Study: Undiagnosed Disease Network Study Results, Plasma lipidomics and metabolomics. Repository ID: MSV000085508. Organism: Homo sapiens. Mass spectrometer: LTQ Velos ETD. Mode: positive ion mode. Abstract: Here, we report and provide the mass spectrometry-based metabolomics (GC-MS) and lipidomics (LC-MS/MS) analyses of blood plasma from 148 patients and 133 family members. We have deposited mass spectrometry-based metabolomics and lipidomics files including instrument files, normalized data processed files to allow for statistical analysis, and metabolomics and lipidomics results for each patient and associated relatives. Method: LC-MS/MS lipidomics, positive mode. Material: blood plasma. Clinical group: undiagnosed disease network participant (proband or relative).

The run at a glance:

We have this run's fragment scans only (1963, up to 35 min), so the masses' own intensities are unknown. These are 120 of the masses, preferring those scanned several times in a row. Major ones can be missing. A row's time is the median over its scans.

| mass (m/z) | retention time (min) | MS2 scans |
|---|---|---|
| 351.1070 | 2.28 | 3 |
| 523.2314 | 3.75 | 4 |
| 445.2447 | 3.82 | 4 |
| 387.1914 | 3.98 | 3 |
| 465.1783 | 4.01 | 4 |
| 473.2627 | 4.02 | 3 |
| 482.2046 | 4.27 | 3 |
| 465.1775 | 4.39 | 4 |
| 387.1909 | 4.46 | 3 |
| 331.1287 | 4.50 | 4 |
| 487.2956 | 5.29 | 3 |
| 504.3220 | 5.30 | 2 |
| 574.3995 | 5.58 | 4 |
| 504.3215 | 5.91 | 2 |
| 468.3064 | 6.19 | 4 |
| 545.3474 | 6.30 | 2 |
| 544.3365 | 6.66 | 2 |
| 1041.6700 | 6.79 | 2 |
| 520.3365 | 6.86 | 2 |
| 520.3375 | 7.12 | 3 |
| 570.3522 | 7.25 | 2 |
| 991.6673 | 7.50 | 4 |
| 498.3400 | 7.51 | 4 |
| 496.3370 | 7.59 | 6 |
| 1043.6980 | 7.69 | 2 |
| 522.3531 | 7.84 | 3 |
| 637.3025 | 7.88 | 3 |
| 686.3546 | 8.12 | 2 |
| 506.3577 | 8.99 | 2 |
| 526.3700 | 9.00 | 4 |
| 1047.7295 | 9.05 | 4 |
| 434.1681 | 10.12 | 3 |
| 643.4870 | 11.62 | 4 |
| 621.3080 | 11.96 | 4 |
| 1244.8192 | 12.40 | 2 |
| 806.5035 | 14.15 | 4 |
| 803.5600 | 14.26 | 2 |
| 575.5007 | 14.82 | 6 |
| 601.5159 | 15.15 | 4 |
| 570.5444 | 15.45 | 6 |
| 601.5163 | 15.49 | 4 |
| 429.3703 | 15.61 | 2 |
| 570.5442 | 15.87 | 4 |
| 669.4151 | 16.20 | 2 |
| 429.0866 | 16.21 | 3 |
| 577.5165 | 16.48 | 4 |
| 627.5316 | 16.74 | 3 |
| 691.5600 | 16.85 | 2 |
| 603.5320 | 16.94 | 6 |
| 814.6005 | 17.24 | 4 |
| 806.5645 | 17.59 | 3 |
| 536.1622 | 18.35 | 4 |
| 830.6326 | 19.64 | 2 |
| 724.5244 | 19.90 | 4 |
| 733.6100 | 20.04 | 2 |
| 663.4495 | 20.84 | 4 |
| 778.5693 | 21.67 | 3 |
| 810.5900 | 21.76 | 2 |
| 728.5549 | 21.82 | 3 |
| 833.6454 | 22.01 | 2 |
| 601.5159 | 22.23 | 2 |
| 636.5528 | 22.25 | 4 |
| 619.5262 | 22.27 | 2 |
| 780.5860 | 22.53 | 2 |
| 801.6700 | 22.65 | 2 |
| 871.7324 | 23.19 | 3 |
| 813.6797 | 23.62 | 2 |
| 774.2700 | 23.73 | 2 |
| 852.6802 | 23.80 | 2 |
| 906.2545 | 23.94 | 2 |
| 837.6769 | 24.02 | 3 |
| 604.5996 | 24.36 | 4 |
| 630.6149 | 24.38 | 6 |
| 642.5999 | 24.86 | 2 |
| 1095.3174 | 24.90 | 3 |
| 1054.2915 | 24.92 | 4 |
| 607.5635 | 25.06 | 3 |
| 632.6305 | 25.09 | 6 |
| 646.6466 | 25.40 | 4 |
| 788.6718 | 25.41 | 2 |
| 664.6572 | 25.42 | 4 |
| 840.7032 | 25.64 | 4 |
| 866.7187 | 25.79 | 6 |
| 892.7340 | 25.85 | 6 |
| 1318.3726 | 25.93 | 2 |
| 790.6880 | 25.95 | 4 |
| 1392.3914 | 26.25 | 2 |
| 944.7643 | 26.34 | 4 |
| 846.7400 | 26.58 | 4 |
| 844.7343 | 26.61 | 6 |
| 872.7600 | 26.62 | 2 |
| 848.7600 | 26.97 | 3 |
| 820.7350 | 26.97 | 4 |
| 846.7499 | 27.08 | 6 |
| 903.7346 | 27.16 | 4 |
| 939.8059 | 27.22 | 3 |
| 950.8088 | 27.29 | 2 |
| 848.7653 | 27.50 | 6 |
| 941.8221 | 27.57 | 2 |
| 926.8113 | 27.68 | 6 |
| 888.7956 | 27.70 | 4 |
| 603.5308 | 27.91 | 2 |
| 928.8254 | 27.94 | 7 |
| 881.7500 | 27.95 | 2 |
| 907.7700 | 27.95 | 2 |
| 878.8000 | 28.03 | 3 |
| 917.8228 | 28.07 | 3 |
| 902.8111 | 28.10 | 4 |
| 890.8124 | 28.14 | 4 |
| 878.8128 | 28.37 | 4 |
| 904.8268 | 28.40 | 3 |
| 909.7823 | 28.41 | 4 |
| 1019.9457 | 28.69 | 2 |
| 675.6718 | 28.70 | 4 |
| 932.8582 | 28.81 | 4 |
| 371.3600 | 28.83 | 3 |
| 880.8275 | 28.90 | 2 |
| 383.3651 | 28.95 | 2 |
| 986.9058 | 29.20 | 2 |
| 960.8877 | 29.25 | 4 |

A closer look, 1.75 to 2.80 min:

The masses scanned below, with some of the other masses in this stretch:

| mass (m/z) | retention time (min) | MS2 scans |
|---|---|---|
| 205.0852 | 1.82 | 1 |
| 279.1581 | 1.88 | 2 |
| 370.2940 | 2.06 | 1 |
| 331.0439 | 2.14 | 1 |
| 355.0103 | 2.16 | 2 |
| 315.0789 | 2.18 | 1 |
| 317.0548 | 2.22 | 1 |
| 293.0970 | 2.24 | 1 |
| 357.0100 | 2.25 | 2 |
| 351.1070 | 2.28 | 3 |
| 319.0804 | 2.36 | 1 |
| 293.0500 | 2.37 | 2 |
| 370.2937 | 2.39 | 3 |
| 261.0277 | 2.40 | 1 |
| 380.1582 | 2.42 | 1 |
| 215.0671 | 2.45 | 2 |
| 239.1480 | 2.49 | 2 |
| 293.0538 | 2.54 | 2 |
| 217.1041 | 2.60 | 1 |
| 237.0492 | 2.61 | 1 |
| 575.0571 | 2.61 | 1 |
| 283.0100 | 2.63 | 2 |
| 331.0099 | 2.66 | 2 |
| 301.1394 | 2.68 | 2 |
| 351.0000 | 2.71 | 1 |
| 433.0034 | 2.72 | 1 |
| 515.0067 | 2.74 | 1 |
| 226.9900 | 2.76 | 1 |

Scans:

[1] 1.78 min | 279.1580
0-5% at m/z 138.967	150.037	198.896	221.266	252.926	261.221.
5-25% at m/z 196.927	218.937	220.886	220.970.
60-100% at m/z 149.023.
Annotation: Likely formula C16H22O4 ([M+H]+, ion C16H23O4+). Class: Benzene and substituted derivatives. This scan alone may not settle the call.
Assigned peaks: m/z 149.023 C8H5O3+ (C8H18O lost)

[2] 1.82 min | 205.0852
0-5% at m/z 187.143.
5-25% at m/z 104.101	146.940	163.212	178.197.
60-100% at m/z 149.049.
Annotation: Reads as siloxane background ion.

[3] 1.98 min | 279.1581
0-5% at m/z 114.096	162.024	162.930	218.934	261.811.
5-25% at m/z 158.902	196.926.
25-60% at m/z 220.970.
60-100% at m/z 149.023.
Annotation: Likely formula C16H22O4 ([M+H]+, ion C16H23O4+).
Assigned peaks: m/z 149.023 C8H5O3+ (C8H18O lost)

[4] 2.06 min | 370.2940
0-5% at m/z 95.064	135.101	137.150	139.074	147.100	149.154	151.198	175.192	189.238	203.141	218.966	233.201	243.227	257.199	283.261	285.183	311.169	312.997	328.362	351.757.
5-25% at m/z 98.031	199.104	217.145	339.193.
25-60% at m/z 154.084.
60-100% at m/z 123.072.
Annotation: Tentative composition C21H40NO4+. This scan alone may not settle the call. Much of the strong signal is not assigned to this ion.

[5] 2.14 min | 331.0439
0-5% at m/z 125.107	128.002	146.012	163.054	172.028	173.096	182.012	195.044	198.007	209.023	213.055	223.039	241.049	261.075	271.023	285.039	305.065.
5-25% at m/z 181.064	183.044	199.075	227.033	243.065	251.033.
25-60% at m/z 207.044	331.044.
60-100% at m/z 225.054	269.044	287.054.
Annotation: Mass differences fit CO2 to 287.054. Formula candidates: C16H11O8+, score 0.65; C11H16NaO8S+, score 0.29. Under C16H11O8+: assigned ions: 287.054 C15H11O6+, 269.044 C15H9O5+, 243.065 C14H11O4+, 227.033 C13H7O4+, 225.054 C14H9O3+, 199.075 C13H11O2+, 195.044 C13H7O2+, 183.044 C12H7O2+, 181.064 C13H9O+. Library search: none.

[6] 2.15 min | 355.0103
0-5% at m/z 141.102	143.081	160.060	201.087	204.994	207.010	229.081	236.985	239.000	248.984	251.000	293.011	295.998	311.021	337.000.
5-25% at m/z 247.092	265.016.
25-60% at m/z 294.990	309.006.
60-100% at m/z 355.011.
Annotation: Mass differences fit CH2O2 to 309.006, C2H4O2 to 294.990. Low-mass fragments fit 143.081 C6H11N2O2+. Formula: undetermined. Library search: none.

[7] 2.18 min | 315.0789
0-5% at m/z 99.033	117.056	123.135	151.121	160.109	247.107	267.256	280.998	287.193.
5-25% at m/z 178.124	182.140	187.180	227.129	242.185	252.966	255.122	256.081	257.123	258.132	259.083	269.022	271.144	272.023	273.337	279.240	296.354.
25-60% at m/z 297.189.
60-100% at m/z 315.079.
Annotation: Tentative composition C10H16N2NaO8+. Another ion of the same compound would help confirm this. Much of the strong signal is not assigned to this ion.

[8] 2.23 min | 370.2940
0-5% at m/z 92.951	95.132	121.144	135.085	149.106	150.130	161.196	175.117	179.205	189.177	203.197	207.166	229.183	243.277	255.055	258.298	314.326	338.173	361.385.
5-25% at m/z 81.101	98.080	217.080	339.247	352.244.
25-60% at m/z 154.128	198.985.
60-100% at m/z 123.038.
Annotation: Tentative composition C21H40NO4+. This scan alone may not settle the call. Much of the strong signal is not assigned to this ion.

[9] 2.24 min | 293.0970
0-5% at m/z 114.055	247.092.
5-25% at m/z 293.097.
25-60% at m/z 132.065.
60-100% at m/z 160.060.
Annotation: [M+H]+ of C10H16N2O8: EDTA, O=C(O)CN(CCN(CC(=O)O)CC(=O)O)CC(=O)O. Class: Carboxylic acids and derivatives.
Structure candidates for C10H16N2O8 [M+H]+, most likely first: EDTA, O=C(O)CN(CCN(CC(=O)O)CC(=O)O)CC(=O)O (94%) | other (6%)
Assigned peaks: m/z 293.097 C10H17N2O8+ precursor | m/z 247.092 C9H15N2O6+ (CH2O2 lost) | m/z 160.060 C6H10NO4+ (*CCN(CC(=O)O)CC(=O)O) | m/z 132.065 C5H10NO3+ (C5H7NO5 lost)

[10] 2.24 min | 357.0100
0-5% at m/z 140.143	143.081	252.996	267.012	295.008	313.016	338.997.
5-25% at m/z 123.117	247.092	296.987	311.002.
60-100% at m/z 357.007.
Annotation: Low-mass fragments fit 143.081 C6H11N2O2+, 140.143 C9H18N+, 123.117 C9H15+. Formula: undetermined. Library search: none.

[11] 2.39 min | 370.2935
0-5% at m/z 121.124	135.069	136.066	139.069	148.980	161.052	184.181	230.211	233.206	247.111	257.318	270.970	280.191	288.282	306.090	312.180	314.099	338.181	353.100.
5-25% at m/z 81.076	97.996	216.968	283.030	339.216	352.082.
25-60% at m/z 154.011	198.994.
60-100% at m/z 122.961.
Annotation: Tentative composition C21H40NO4+. This scan alone may not settle the call. Much of the strong signal is not assigned to this ion.

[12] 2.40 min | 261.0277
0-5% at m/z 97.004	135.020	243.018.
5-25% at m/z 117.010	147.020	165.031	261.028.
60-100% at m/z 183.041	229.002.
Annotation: Reads as metal adduct ion.

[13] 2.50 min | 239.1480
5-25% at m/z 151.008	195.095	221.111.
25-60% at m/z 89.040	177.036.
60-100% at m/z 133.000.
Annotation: Ion formula C10H23O6+; adduct and structure open. This scan alone may not settle the call. Much of the strong signal is not assigned to this ion.

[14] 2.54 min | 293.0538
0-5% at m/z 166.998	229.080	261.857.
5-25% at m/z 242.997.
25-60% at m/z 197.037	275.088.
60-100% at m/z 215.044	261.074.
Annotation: Reads as inorganic or metal-containing ion. This scan alone may not settle the call.

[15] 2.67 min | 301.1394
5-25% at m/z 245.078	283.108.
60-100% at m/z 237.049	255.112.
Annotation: Ion formula C16H22NaO4+; adduct and structure open. Another ion of the same compound would help confirm this.

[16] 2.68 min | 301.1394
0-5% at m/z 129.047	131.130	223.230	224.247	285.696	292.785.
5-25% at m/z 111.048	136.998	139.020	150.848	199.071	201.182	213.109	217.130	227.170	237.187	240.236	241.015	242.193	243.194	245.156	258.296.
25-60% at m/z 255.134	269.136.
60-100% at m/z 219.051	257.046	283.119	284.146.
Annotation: Tentative composition C16H22NaO4+. Another ion of the same compound would help confirm this. Much of the strong signal is not assigned to this ion.

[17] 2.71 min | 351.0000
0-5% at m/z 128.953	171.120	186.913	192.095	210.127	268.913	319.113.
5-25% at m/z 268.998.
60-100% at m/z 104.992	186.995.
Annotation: Likely salt cluster ion: C8H12O8Na5+.

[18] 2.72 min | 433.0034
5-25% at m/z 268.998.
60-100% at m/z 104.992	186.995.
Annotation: Likely salt cluster ion: C10H15O10Na6+.

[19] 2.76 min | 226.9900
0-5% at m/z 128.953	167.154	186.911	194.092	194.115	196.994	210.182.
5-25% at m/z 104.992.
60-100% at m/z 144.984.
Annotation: Reads as inorganic or metal-containing ion.

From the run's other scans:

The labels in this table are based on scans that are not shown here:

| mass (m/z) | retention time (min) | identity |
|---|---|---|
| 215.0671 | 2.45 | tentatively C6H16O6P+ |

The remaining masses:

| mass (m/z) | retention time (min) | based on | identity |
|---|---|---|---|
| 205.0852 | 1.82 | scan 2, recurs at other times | probably a siloxane background ion (perhaps background, or a peak's tail) |
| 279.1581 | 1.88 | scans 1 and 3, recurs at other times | probably C16H22O4 [M+H]+ (perhaps background, or a peak's tail) |
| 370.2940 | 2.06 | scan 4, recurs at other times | tentatively C21H40NO4+ (the spectrum may be mixed) (perhaps background, or a peak's tail) |
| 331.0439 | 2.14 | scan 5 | unknown |
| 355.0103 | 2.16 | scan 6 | unknown |
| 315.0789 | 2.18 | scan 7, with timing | probably [M+Na]+ of the molecule that gives 293.0970 (EDTA), usually a lab contaminant |
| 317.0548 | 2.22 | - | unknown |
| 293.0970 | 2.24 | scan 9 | EDTA, C10H16N2O8 [M+H]+, usually a lab contaminant |
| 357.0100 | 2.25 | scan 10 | unknown |
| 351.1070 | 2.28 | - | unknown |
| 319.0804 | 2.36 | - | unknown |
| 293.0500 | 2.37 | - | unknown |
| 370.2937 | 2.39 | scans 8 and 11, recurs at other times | tentatively C21H40NO4+ (the spectrum may be mixed) (perhaps background, or a peak's tail) |
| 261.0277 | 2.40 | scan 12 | probably a metal adduct ion |
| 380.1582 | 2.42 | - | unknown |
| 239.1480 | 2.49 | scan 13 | probably C10H23O6+ (the spectrum may be mixed) |
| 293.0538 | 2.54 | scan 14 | probably an inorganic or metal-containing ion |
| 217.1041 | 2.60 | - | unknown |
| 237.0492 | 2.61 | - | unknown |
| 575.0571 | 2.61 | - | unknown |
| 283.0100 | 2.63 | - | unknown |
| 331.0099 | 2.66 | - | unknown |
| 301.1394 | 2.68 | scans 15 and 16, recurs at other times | probably C16H22NaO4+ (perhaps background, or a peak's tail) |
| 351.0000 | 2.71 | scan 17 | probably a salt cluster ion |
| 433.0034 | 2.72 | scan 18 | probably a salt cluster ion |
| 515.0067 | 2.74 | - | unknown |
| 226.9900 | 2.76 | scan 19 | probably an inorganic or metal-containing ion |

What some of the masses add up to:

- At 2.24 min, 2 masses probably come from one molecule, EDTA (C10H16N2O8), usually a lab contaminant: 293.0970 [M+H]+ and 315.0789 [M+Na]+.